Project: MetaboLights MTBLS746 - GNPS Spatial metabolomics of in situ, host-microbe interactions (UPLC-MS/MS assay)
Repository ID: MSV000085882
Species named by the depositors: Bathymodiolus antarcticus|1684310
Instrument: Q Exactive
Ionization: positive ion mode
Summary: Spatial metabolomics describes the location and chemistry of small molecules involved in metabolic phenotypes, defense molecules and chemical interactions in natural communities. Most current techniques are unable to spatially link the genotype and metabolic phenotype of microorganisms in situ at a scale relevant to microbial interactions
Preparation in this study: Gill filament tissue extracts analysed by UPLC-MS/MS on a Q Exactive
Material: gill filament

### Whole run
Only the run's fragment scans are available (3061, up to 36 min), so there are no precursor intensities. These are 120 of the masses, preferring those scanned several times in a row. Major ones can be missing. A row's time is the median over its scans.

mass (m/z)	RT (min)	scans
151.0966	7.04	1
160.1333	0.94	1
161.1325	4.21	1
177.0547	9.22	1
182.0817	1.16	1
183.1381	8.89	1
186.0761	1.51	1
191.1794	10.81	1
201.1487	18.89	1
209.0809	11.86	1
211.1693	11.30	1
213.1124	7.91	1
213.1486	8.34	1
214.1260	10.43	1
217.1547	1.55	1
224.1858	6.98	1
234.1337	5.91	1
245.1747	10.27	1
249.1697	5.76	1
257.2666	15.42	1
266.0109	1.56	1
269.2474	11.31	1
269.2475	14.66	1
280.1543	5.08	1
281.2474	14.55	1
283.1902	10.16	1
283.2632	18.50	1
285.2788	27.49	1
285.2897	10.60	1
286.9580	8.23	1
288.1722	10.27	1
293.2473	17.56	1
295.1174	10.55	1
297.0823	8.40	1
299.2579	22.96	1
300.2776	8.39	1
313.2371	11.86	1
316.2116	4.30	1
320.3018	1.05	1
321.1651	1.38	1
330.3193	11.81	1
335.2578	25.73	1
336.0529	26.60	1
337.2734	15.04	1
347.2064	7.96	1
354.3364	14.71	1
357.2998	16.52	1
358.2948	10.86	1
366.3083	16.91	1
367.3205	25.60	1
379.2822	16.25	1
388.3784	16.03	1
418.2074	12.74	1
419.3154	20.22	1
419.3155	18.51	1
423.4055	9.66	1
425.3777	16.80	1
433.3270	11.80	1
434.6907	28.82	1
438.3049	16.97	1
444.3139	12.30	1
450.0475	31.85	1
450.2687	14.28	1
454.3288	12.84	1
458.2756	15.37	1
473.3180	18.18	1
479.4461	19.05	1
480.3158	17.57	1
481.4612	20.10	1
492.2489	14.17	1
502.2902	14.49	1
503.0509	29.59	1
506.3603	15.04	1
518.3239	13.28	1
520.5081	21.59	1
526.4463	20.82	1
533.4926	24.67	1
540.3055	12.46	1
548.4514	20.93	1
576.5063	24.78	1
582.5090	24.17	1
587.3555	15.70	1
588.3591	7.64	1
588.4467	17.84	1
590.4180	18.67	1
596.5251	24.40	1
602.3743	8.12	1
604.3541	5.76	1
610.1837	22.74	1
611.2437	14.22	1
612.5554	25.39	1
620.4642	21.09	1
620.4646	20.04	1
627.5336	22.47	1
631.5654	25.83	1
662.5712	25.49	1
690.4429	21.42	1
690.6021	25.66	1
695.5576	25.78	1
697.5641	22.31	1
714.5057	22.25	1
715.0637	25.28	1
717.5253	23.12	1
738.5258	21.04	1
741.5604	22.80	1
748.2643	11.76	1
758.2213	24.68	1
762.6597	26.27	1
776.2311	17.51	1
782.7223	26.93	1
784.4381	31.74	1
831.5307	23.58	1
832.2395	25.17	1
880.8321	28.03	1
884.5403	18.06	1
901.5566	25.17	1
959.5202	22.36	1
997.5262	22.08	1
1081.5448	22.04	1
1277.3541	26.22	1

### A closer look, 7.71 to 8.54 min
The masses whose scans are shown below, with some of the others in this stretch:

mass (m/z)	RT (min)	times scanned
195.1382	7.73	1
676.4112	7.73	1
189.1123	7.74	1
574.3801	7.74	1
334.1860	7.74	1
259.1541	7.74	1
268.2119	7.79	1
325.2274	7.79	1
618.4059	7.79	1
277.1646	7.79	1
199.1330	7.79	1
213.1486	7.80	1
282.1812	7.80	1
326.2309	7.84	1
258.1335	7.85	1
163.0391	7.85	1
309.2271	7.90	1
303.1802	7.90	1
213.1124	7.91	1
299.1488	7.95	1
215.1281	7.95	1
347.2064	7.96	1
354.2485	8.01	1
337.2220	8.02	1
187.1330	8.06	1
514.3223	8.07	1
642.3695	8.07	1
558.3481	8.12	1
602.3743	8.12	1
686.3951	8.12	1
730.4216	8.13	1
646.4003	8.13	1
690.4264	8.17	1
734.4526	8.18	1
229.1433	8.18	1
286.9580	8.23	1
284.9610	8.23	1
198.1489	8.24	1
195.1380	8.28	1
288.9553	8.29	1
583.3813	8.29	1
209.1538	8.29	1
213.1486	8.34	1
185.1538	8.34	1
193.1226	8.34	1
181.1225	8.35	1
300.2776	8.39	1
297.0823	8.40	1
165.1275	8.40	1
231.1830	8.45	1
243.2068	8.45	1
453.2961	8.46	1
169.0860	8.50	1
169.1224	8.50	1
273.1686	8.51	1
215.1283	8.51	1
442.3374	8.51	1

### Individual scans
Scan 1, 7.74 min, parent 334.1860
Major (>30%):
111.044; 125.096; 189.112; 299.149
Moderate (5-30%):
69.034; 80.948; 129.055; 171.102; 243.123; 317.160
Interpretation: C15H28NO7+; most likely C15H24O7 as [M+NH4]+. No structure assigned. Estimated probability 0.96.
Candidates for C15H24O7 [M+NH4]+, with the chance of each: O=C(O)CCCCCCCC(=O)OC1COC2C(O)COC12 (in silico): 0.13; not listed: 0.87
Peak formulas, by exact mass: 317.160: C15H25O7+ (loss of NH3); 243.123: C12H19O5+ (loss of C3H9NO2); 189.112: C9H17O4+; 171.102: C9H15O3+; 129.055: C6H9O3+; 125.096: C8H13O+; 111.044: C6H7O2+; 69.034: C4H5O+

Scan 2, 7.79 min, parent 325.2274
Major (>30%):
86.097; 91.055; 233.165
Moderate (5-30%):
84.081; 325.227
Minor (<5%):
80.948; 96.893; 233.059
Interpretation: The ion is C21H29N2O+. Estimated probability 1.00. Likely class: Carboxylic acids and derivatives.
Peak formulas, by exact mass: 325.227: C21H29N2O+ precursor; 233.165: C14H21N2O+ (loss of C7H8); 91.055: C7H7+; 86.097: C5H12N+; 84.081: C5H10N+

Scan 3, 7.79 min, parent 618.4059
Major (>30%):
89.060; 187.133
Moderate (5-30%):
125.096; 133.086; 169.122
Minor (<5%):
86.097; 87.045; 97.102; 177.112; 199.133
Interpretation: C28H60NO13+; most likely C28H56O13 as [M+NH4]+. No structure assigned. Estimated probability 0.99.
Candidates for C28H56O13 [M+NH4]+, with the chance of each: O=C(CCCCCCCO)OCCOCCOCCOCCOCCOCCOCCOCCOCCOCCO (in silico): 0.16; CCCCCC(O)CC(=O)OCCOCCOCCOCCOCCOCCOCCOCCOCCOCCO (in silico): 0.04; not listed: 0.80
Peak formulas, by exact mass: 187.133: C10H19O3+; 177.112: C8H17O4+; 169.122: C10H17O2+; 133.086: C6H13O3+; 125.096: C8H13O+; 97.102: C7H13+; 89.060: C4H9O2+

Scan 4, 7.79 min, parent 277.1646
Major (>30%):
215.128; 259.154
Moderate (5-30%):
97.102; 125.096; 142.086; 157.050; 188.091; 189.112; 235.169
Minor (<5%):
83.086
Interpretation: C13H25O6+; most likely C13H24O6 as [M+H]+. No structure assigned. Estimated probability 0.98.
Candidates for C13H24O6 [M+H]+, with the chance of each: bis(2-hydroxyethyl) nonanedioate, O=C(CCCCCCCC(=O)OCCO)OCCO: 0.48; 9-[2-(2-hydroxyethoxy)ethoxy]-9-oxononanoic acid, O=C(O)CCCCCCCC(=O)OCCOCCO: 0.10; not listed: 0.42
Peak formulas, by exact mass: 215.128: C11H19O4+ (loss of C2H6O2); 189.112: C9H17O4+ (loss of C4H8O2); 125.096: C8H13O+; 97.102: C7H13+

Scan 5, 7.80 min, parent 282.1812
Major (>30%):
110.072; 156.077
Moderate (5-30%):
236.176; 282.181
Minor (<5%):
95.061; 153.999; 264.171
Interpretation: [M+H]+ of C14H23N3O3; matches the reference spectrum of CCCCCCCC(=O)NC(Cc1c[nH]cn1)C(=O)O.
Peak formulas, by exact mass: 282.181: C14H24N3O3+ precursor; 264.171: C14H22N3O2+ (loss of H2O); 236.176: C13H22N3O+ (loss of CH2O2); 156.077: C6H10N3O2+ (*NC(Cc1c[nH]cn1)C(=O)O); 110.072: C5H8N3+ histidine immonium; 95.061: C5H7N2+

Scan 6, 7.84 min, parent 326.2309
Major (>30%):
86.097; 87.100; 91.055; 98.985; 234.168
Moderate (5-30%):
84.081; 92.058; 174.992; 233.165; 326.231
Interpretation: [M]+ of C21H29N2O, probably Denatonium, CC[N+](CC)(CC(=O)Nc1c(C)cccc1C)Cc1ccccc1. Estimated probability 0.82. Likely class: Carboxylic acids and derivatives. What was isolated is the M+1 isotope of that ion.

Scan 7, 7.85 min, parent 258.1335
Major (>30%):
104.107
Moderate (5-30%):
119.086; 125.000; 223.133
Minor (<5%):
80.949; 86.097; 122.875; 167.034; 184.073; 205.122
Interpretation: The ion is C12H20NO5+. A better scan would help confirm this. Estimated probability 0.96.
Peak formulas, by exact mass: 119.086: C9H11+

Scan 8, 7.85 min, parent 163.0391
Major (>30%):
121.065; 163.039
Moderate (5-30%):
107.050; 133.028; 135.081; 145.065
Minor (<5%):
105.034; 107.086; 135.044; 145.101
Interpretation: Best ion formula, uncertain: C9H7O3+. This spectrum alone may not be enough to confirm it.

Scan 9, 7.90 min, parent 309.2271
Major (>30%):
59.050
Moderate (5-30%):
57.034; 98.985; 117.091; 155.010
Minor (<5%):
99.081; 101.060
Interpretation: C15H33O6+; most likely C15H32O6 as [M+H]+. No structure assigned. Estimated probability 0.91.
Peak formulas, by exact mass: 117.091: C6H13O2+; 59.050: C3H7O+; 57.034: C3H5O+

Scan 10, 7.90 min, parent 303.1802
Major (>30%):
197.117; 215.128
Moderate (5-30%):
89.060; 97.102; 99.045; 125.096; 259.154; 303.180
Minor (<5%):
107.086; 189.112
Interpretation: C15H27O6+; most likely C15H26O6 as [M+H]+. No structure assigned. Estimated probability 0.91.
Candidates for C15H26O6 [M+H]+, with the chance of each: O=C1CCCCCCCC(=O)OCCOCCOCCO1 (in silico): 0.17; not listed: 0.83
Peak formulas, by exact mass: 303.180: C15H27O6+ precursor; 259.154: C13H23O5+ (loss of C2H4O); 215.128: C11H19O4+ (loss of C4H8O2); 197.117: C11H17O3+; 189.112: C9H17O4+; 125.096: C8H13O+; 107.086: C8H11+; 99.045: C5H7O2+; 97.102: C7H13+; 89.060: C4H9O2+

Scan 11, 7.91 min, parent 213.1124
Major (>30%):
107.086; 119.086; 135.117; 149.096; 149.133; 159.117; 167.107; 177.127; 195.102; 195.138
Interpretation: Best ion formula, uncertain: C11H17O4+. Estimated probability 0.69.
Peak formulas, by exact mass: 195.102: C11H15O3+ (loss of H2O); 167.107: C10H15O2+ (loss of CH2O2); 149.096: C10H13O+ (loss of CH2O2 + H2O); 135.117: C10H15+ (loss of CH2O4); 119.086: C9H11+ (loss of C2H6O4); 107.086: C8H11+

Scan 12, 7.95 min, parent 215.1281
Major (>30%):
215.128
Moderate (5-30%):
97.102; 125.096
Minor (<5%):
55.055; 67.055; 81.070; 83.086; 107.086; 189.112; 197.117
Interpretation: The ion is C11H19O4+. Estimated probability 1.00.
Peak formulas, by exact mass: 215.128: C11H19O4+ precursor; 197.117: C11H17O3+ (loss of H2O); 189.112: C9H17O4+ (loss of C2H2); 125.096: C8H13O+ (loss of C3H6O3); 107.086: C8H11+; 97.102: C7H13+; 83.086: C6H11+; 81.070: C6H9+; 67.055: C5H7+; 55.055: C4H7+

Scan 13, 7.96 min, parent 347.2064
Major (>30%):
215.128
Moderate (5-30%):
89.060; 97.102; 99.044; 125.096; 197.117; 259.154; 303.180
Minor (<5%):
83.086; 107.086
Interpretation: C17H31O7+; most likely C17H30O7 as [M+H]+. No structure assigned. Estimated probability 0.87.
Candidates, with the chance of each: 1,4,7,10,13-pentaoxacyclodocosane-14,22-dione, O=C1CCCCCCCC(=O)OCCOCCOCCOCCO1 as [M+H]+: 0.48; bis[2-(2-hydroxyethoxy)ethyl] nonanedioate, O=C(CCCCCCCC(=O)OCCOCCO)OCCOCCO as [M+H-H2O]+: 0.10; not listed: 0.42
Peak formulas, by exact mass: 303.180: C15H27O6+ (loss of C2H4O); 259.154: C13H23O5+ (loss of C4H8O2); 215.128: C11H19O4+; 197.117: C11H17O3+; 125.096: C8H13O+; 99.044: C5H7O2+; 97.102: C7H13+; 89.060: C4H9O2+

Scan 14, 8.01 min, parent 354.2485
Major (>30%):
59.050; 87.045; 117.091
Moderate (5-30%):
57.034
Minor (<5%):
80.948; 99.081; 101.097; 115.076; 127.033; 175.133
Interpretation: C16H36NO7+; most likely C16H32O7 as [M+NH4]+. No structure assigned. Estimated probability 0.98.
Candidates for C16H32O7 [M+NH4]+, with the chance of each: CC(O)COC(C)COC(C)COC(C)COC(C)COC=O (in silico): 0.11; CC(COC(C)COC(C)COC(C)COC(C)CO)OC=O (in silico): 0.05; not listed: 0.84
Peak formulas, by exact mass: 117.091: C6H13O2+; 87.045: C4H7O2+; 59.050: C3H7O+; 57.034: C3H5O+

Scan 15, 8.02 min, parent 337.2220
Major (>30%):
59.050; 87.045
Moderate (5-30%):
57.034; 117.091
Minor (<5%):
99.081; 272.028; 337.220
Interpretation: Elutes with scan 14, and the two masses fit one molecule, C16H32O7, as [M+NH4]+ there and [M+H]+ here. So this ion is probably C16H33O7+.
Candidates for C16H32O7 [M+H]+, with the chance of each: CC(O)COC(C)COC(C)COC(C)COC(C)COC=O (in silico): 0.14; not listed: 0.86
Peak formulas, by exact mass: 337.220: C16H33O7+ precursor; 117.091: C6H13O2+; 87.045: C4H7O2+; 59.050: C3H7O+; 57.034: C3H5O+

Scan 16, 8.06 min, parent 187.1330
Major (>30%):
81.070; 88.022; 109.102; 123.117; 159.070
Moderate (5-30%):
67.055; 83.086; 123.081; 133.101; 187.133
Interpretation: C10H19O3+; most likely C10H18O3 as [M+H]+. No structure assigned. Estimated probability 0.90.
Candidates for C10H18O3 [M+H]+, with the chance of each: Cyclobutyrol, CCC(C(=O)O)C1(O)CCCCC1: 0.08; 9-oxo capric acid, CC(=O)CCCCCCCC(=O)O: 0.07; not listed: 0.85
Peak formulas, by exact mass: 187.133: C10H19O3+ precursor; 133.101: C10H13+ (loss of 3 H2O); 123.117: C9H15+ (loss of CH2O2 + H2O); 123.081: C8H11O+; 109.102: C8H13+ (loss of C2H6O3); 83.086: C6H11+; 81.070: C6H9+; 67.055: C5H7+

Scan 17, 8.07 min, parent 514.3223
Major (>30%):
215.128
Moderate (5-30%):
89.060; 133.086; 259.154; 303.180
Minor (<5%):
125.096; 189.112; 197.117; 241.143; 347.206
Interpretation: C23H48NO11+; most likely C23H44O11 as [M+NH4]+. No structure assigned. Estimated probability 0.88.
Candidates for C23H44O11 [M+NH4]+, with the chance of each: O=C(O)CCCCCCCC(=O)OCCOCCOCCOCCOCCOCCOCCO (in silico): 0.15; O=C(CCCCCCCC(=O)OCCOCCOCCOCCO)OCCOCCOCCO (in silico): 0.07; not listed: 0.78
Peak formulas, by exact mass: 259.154: C13H23O5+; 215.128: C11H19O4+; 133.086: C6H13O3+; 89.060: C4H9O2+

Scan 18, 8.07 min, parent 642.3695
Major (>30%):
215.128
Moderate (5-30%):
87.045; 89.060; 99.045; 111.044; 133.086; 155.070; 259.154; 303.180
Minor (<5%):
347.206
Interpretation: Best ion formula, uncertain: C29H56NO14+. Estimated probability 0.51.
Peak formulas, by exact mass: 259.154: C13H23O5+; 215.128: C11H19O4+; 155.070: C8H11O3+; 133.086: C6H13O3+; 111.044: C6H7O2+; 99.045: C5H7O2+; 89.060: C4H9O2+; 87.045: C4H7O2+

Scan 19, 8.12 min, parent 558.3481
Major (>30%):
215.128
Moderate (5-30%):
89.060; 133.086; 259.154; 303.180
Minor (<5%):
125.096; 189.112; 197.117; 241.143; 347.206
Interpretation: C25H52NO12+; most likely C25H48O12 as [M+NH4]+. No structure assigned. Estimated probability 1.00.
Candidates for C25H48O12 [M+NH4]+, with the chance of each: O=C(O)CCCCCCCC(=O)OCCOCCOCCOCCOCCOCCOCCOCCO (in silico): 0.13; O=C(CCCCCCCC(=O)OCCOCCOCCOCCO)OCCOCCOCCOCCO (in silico): 0.09; not listed: 0.78
Peak formulas, by exact mass: 215.128: C11H19O4+; 133.086: C6H13O3+; 89.060: C4H9O2+

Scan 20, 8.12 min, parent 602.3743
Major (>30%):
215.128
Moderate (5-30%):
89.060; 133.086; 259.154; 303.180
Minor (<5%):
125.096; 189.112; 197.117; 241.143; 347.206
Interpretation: C27H56NO13+; most likely C27H52O13 as [M+NH4]+. No structure assigned. Estimated probability 0.98.
Candidates for C27H52O13 [M+NH4]+, with the chance of each: O=C(O)CCCCCCCC(=O)OCCOCCOCCOCCOCCOCCOCCOCCOCCO (in silico): 0.15; O=C(CCCCCCCC(=O)OCCOCCOCCOCCOCCO)OCCOCCOCCOCCO (in silico): 0.07; not listed: 0.78
Peak formulas, by exact mass: 215.128: C11H19O4+; 133.086: C6H13O3+; 89.060: C4H9O2+

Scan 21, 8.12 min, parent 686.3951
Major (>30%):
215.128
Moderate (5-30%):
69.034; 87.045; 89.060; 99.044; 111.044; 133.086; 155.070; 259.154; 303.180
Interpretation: C31H60NO15+; most likely C31H56O15 as [M+NH4]+. No structure assigned. Estimated probability 0.81.
Peak formulas, by exact mass: 215.128: C11H19O4+; 155.070: C8H11O3+; 133.086: C6H13O3+; 111.044: C6H7O2+; 99.044: C5H7O2+; 89.060: C4H9O2+; 87.045: C4H7O2+; 69.034: C4H5O+

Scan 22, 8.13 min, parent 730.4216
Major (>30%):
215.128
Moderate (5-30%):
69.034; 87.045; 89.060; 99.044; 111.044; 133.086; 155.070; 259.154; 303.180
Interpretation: Small ions: 133.086 C6H13O3+, 111.044 C6H7O2+, 99.044 C5H7O2+, 89.060 C4H9O2+, 87.045 C4H7O2+, 69.034 C4H5O+. Often a marker: 89.060 (polyethylene glycol unit); isomers are possible. No formula scored well. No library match.

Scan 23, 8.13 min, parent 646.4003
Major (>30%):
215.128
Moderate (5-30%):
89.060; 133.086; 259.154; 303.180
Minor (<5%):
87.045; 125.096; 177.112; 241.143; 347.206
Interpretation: C29H60NO14+; most likely C29H56O14 as [M+NH4]+. No structure assigned. Estimated probability 0.99.
Candidates for C29H56O14 [M+NH4]+, with the chance of each: O=C(O)CCCCCCCC(=O)OCCOCCOCCOCCOCCOCCOCCOCCOCCOCCO (in silico): 0.16; not listed: 0.84
Peak formulas, by exact mass: 259.154: C13H23O5+; 215.128: C11H19O4+; 133.086: C6H13O3+; 89.060: C4H9O2+

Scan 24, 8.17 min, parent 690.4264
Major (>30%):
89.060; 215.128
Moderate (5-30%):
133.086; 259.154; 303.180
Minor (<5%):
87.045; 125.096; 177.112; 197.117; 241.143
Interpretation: C31H64NO15+; most likely C31H60O15 as [M+NH4]+. No structure assigned. Estimated probability 0.99.
Candidates for C31H60O15 [M+NH4]+, with the chance of each: O=C(O)CCCCCCCC(=O)OCCOCCOCCOCCOCCOCCOCCOCCOCCOCCOCCO (in silico): 0.20; not listed: 0.80
Peak formulas, by exact mass: 259.154: C13H23O5+; 215.128: C11H19O4+; 133.086: C6H13O3+; 89.060: C4H9O2+

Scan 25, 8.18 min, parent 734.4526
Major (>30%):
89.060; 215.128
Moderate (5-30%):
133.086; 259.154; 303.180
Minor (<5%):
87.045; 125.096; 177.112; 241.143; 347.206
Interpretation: C33H68NO16+; most likely C33H64O16 as [M+NH4]+. No structure assigned. Estimated probability 0.87.
Peak formulas, by exact mass: 259.154: C13H23O5+; 241.143: C13H21O4+; 215.128: C11H19O4+; 133.086: C6H13O3+; 89.060: C4H9O2+; 87.045: C4H7O2+

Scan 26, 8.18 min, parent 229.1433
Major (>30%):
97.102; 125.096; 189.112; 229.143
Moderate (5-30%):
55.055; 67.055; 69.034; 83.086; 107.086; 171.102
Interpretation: The ion is C12H21O4+. Estimated probability 0.99.
Candidates for C12H20O4 [M+H]+, with the chance of each: 1,5-dioxacyclotetradecane-6,14-dione, O=C1CCCCCCCC(=O)OCCCO1: 0.38; 2-methyl-1,4-dioxacyclotridecane-5,13-dione, CC1COC(=O)CCCCCCCC(=O)O1: 0.12; not listed: 0.50
Peak formulas, by exact mass: 229.143: C12H21O4+ precursor; 189.112: C9H17O4+ (loss of C3H4); 171.102: C9H15O3+ (loss of C3H6O); 125.096: C8H13O+; 107.086: C8H11+; 97.102: C7H13+; 83.086: C6H11+; 69.034: C4H5O+; 67.055: C5H7+; 55.055: C4H7+

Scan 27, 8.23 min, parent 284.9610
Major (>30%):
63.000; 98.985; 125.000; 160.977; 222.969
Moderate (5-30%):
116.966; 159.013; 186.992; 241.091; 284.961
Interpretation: Level 2: Tris(2-chloroethyl) phosphate | C6H12Cl3O4P | [M+H]+ | O=P(OCCCl)(OCCCl)OCCCl Isomers are not excluded.

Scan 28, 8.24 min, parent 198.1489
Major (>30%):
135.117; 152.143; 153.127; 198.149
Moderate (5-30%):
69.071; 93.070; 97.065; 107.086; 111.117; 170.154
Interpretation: The ion is C11H20NO2+. Estimated probability 1.00.
Peak formulas, by exact mass: 198.149: C11H20NO2+ precursor; 170.154: C10H20NO+ (loss of CO); 153.127: C10H17O+ (loss of CH3NO); 152.143: C10H18N+ (loss of CH2O2); 135.117: C10H15+ (loss of CH5NO2); 111.117: C8H15+ (loss of C3H5NO2); 107.086: C8H11+ (loss of C3H9NO2); 97.065: C6H9O+; 93.070: C7H9+; 69.071: C5H9+

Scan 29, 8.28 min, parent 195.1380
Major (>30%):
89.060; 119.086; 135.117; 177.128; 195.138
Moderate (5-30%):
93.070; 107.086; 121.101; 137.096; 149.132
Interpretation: The ion is C12H19O2+. Estimated probability 1.00.
Peak formulas, by exact mass: 195.138: C12H19O2+ precursor; 177.128: C12H17O+ (loss of H2O); 149.132: C11H17+ (loss of CH2O2); 137.096: C9H13O+ (loss of C3H6O); 135.117: C10H15+ (loss of C2H4O2); 121.101: C9H13+ (loss of C3H6O2); 119.086: C9H11+ (loss of C3H8O2); 107.086: C8H11+ (loss of C4H8O2); 93.070: C7H9+

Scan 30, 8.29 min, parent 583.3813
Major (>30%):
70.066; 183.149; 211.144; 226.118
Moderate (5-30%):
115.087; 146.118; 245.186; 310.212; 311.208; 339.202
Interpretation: Small ions: 146.118 C7H16NO2+, 115.087 C5H11N2O+, 70.066 C4H8N+. Often a marker: 70.066 (proline immonium); isomers are possible. Formula candidates: C28H51N6O7+, score 0.19. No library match.

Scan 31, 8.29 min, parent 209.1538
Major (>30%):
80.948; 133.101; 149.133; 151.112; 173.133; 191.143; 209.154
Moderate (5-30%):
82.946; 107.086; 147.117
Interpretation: The ion is C13H21O2+. Estimated probability 1.00.
Candidates for C13H20O2 [M+H]+, with the chance of each: CC(=O)C=CC12OC1(C)CCCC2(C)C: 0.11; 3,3,5-trimethyl-4-[(E)-3-oxobut-1-enyl]cyclohexan-1-one, CC(=O)C=CC1C(C)CC(=O)CC1(C)C: 0.03; not listed: 0.86
Peak formulas, by exact mass: 209.154: C13H21O2+ precursor; 191.143: C13H19O+ (loss of H2O); 173.133: C13H17+ (loss of 2 H2O); 151.112: C10H15O+ (loss of C3H6O); 149.133: C11H17+ (loss of C2H4O2); 147.117: C11H15+ (loss of C2H6O2); 133.101: C10H13+ (loss of C3H8O2); 107.086: C8H11+

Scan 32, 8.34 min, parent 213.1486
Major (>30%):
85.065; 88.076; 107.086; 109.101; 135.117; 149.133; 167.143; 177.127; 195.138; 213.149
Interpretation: C12H21O3+; most likely C12H20O3 as [M+H]+. No structure assigned. Estimated probability 0.85.
Peak formulas, by exact mass: 213.149: C12H21O3+ precursor; 195.138: C12H19O2+ (loss of H2O); 177.127: C12H17O+ (loss of 2 H2O); 167.143: C11H19O+ (loss of CH2O2); 149.133: C11H17+ (loss of CH2O2 + H2O); 135.117: C10H15+ (loss of C2H6O3); 109.101: C8H13+; 107.086: C8H11+; 85.065: C5H9O+

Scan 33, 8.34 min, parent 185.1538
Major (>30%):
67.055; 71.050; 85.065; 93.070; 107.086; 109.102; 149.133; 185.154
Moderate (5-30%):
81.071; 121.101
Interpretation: C11H21O2+; most likely C11H20O2 as [M+H]+. No structure assigned. Estimated probability 0.92.
Peak formulas, by exact mass: 185.154: C11H21O2+ precursor; 149.133: C11H17+ (loss of 2 H2O); 121.101: C9H13+; 109.102: C8H13+ (loss of C3H8O2); 107.086: C8H11+; 93.070: C7H9+; 85.065: C5H9O+; 81.071: C6H9+; 71.050: C4H7O+; 67.055: C5H7+

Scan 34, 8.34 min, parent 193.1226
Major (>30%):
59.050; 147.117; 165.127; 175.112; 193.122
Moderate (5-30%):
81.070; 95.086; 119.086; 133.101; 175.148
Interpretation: The ion is C12H17O2+. Estimated probability 0.99.
Peak formulas, by exact mass: 193.122: C12H17O2+ precursor; 175.112: C12H15O+ (loss of H2O); 165.127: C11H17O+ (loss of CO); 147.117: C11H15+ (loss of CH2O2); 133.101: C10H13+ (loss of C2H4O2); 119.086: C9H11+ (loss of C3H6O2); 95.086: C7H11+ (loss of C5H6O2); 81.070: C6H9+; 59.050: C3H7O+

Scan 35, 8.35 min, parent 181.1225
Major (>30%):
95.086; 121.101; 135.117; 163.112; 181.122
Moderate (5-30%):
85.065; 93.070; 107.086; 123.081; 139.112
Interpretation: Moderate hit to Dihydroactinidiolide, C1CCC2(C)OC(=O)C=C2C1(C)C; C11H16O2 as [M+H]+. The formula is firmer than the structure.
Peak formulas, by exact mass: 181.122: C11H17O2+ precursor; 163.112: C11H15O+ (loss of H2O); 135.117: C10H15+ (loss of CH2O2); 123.081: C8H11O+ (loss of C3H6O); 121.101: C9H13+ (loss of C2H4O2); 107.086: C8H11+ (loss of C3H6O2); 95.086: C7H11+ (loss of C4H6O2); 93.070: C7H9+ (loss of C4H8O2)

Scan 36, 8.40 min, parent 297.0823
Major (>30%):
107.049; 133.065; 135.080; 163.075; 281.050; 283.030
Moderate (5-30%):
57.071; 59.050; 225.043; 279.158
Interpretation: Small ions: 59.050 C3H7O+, 57.071 C4H9+. No formula scored well. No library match.

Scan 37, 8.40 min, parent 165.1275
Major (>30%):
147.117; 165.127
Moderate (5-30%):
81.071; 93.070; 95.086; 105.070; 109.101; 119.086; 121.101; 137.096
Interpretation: The ion is C11H17O+. Estimated probability 1.00.
Peak formulas, by exact mass: 165.127: C11H17O+ precursor; 147.117: C11H15+ (loss of H2O); 137.096: C9H13O+ (loss of C2H4); 121.101: C9H13+ (loss of C2H4O); 119.086: C9H11+ (loss of C2H6O); 109.101: C8H13+ (loss of C3H4O); 105.070: C8H9+ (loss of C3H8O); 95.086: C7H11+ (loss of C4H6O); 93.070: C7H9+ (loss of C4H8O); 81.071: C6H9+ (loss of C5H8O)

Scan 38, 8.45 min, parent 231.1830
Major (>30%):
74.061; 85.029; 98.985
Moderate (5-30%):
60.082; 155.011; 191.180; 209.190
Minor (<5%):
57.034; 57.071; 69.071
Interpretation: Small ions: 74.061 C3H8NO+. No formula scored well. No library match.

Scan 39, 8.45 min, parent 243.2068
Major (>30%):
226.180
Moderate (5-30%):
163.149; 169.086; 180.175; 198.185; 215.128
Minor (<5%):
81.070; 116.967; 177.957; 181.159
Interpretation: C13H27N2O2+; most likely C13H26N2O2 as [M+H]+. No structure assigned. Estimated probability 0.87.
Candidates for C13H26N2O2 [M+H]+, with the chance of each: tridecanediamide, NC(=O)CCCCCCCCCCCC(N)=O: 0.39; not listed: 0.61
Peak formulas, by exact mass: 226.180: C13H24NO2+ (loss of NH3); 198.185: C12H24NO+ (loss of CH3NO); 181.159: C12H21O+ (loss of CH6N2O); 180.175: C12H22N+ (loss of CH5NO2); 163.149: C12H19+

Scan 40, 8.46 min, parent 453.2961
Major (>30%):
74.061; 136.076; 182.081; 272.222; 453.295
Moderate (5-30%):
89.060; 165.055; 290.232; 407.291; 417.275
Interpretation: Best ion formula, uncertain: C24H41N2O6+. Estimated probability 0.82.
Peak formulas, by exact mass: 453.295: C24H41N2O6+ precursor; 417.275: C24H37N2O4+ (loss of 2 H2O); 407.291: C23H39N2O4+ (loss of CH2O2); 272.222: C15H30NO3+; 182.081: C9H12NO3+; 165.055: C9H9O3+; 136.076: C8H10NO+; 74.061: C3H8NO+

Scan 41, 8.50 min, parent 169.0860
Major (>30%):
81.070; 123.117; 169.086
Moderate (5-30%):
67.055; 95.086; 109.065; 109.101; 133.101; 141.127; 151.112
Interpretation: C9H13O3+; most likely C9H12O3 as [M+H]+. No structure assigned.

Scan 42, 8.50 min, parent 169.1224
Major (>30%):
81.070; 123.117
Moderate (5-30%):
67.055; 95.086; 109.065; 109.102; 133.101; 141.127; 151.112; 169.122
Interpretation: C10H17O2+; most likely C10H16O2 as [M+H]+. No structure assigned. Estimated probability 0.77.
Candidates for C10H16O2 [M+H]+, with the chance of each: Chrysanthemic acid, CC(C)=CC1C(C(=O)O)C1(C)C: 0.10; CC1COC(=O)C2C(C)CCC12: 0.07; not listed: 0.83
Peak formulas, by exact mass: 169.122: C10H17O2+ precursor; 151.112: C10H15O+ (loss of H2O); 141.127: C9H17O+ (loss of CO); 133.101: C10H13+ (loss of 2 H2O); 123.117: C9H15+ (loss of CH2O2); 109.102: C8H13+ (loss of C2H4O2); 109.065: C7H9O+ (loss of C3H8O); 95.086: C7H11+ (loss of C3H6O2); 81.070: C6H9+ (loss of C4H8O2); 67.055: C5H7+

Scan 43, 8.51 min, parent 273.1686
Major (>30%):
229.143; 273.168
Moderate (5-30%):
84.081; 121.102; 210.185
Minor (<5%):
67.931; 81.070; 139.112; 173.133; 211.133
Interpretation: Small ions: 173.133 C13H17+, 121.102 C9H13+, 84.081 C5H10N+, 81.070 C6H9+. Often a marker: 84.081 (lysine or pipecolate immonium); isomers are possible. No formula scored well. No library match.

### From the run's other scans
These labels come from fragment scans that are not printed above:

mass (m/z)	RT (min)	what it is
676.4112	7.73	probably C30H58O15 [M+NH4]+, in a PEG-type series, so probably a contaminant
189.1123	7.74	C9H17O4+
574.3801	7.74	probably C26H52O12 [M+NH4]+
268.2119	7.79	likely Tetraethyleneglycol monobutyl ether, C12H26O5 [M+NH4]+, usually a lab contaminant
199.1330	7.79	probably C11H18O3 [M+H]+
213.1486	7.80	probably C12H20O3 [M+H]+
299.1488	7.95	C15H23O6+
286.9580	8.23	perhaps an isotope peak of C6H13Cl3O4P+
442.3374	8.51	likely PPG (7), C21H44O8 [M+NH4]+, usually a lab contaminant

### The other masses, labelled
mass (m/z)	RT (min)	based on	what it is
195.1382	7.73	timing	probably [M+H-H2O]+ of the molecule that gives 213.1486 (C12H20O3)
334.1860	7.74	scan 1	probably C15H24O7 [M+NH4]+
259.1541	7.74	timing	probably [M+H-H2O]+ of the molecule that gives 277.1646 (C13H24O6)
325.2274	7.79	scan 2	C21H29N2O+
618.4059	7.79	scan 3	probably C28H56O13 [M+NH4]+
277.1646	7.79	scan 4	probably C13H24O6 [M+H]+
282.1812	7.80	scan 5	putatively CCCCCCCC(=O)NC(Cc1c[nH]cn1)C(=O)O, C14H23N3O3 [M+H]+
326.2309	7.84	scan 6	perhaps an isotope peak of C21H29N2O+
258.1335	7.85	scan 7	probably C12H20NO5+
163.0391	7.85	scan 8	tentatively C9H7O3+
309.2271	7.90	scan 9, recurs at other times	probably C15H32O6 [M+H]+ (perhaps background, or a peak's tail)
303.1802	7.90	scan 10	probably C15H26O6 [M+H]+, in a PEG-type series, so probably a contaminant
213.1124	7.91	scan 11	tentatively C11H17O4+
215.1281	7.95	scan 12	C11H19O4+, in a PEG-type series, so probably a contaminant
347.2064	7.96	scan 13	probably C17H30O7 [M+H]+, in a PEG-type series, so probably a contaminant
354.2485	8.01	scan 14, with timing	probably [M+NH4]+ of the molecule that gives 337.2220 (C16H32O7)
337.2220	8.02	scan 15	probably C16H32O7 [M+H]+
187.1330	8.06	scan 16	probably C10H18O3 [M+H]+
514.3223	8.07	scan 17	probably C23H44O11 [M+NH4]+, in a PEG-type series, so probably a contaminant
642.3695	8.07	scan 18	tentatively C29H56NO14+
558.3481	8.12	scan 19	probably C25H48O12 [M+NH4]+, in a PEG-type series, so probably a contaminant
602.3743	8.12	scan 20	probably C27H52O13 [M+NH4]+, in a PEG-type series, so probably a contaminant
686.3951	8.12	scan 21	probably C31H56O15 [M+NH4]+
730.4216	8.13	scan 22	unlabelled
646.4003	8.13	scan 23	probably C29H56O14 [M+NH4]+, in a PEG-type series, so probably a contaminant
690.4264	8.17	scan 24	probably C31H60O15 [M+NH4]+, in a PEG-type series, so probably a contaminant
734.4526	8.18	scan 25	probably C33H64O16 [M+NH4]+, in a PEG-type series, so probably a contaminant
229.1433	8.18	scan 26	C12H21O4+
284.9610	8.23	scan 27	putatively Tris(2-chloroethyl) phosphate, C6H12Cl3O4P [M+H]+, usually a lab contaminant
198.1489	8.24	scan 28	C11H20NO2+
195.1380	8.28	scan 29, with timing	probably [M+H-H2O]+ of the molecule that gives 213.1486 (C12H20O3)
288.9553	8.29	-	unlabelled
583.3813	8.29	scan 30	unlabelled
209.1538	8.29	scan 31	C13H21O2+
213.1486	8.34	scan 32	probably C12H20O3 [M+H]+
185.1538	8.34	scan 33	probably C11H20O2 [M+H]+
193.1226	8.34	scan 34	C12H17O2+
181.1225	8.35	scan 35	tentatively Dihydroactinidiolide or an isomer, C11H16O2 [M+H]+
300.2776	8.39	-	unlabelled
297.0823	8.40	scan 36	unlabelled
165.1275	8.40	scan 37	C11H17O+
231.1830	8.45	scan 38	unlabelled
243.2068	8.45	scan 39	probably C13H26N2O2 [M+H]+
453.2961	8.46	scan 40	tentatively C24H41N2O6+
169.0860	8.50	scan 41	probably C9H12O3 [M+H]+
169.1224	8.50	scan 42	probably C10H16O2 [M+H]+
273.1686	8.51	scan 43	unlabelled
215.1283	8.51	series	likely a PEG-type polymer or detergent, in a series with steps of C2H4O

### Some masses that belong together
- At 7.79 min, 2 masses probably come from one molecule, C13H24O6: 277.1646 [M+H]+ and 259.1541 [M+H-H2O]+.
- At 7.80 min, 2 masses probably come from one molecule, C12H20O3: 213.1486 [M+H]+ and 195.1382 [M+H-H2O]+.
- At 8.02 min, 2 masses probably come from one molecule, C16H32O7: 337.2220 [M+H]+ and 354.2485 [M+NH4]+.
- At 8.34 min, 2 masses probably come from one molecule, C12H20O3: 213.1486 [M+H]+ and 195.1380 [M+H-H2O]+.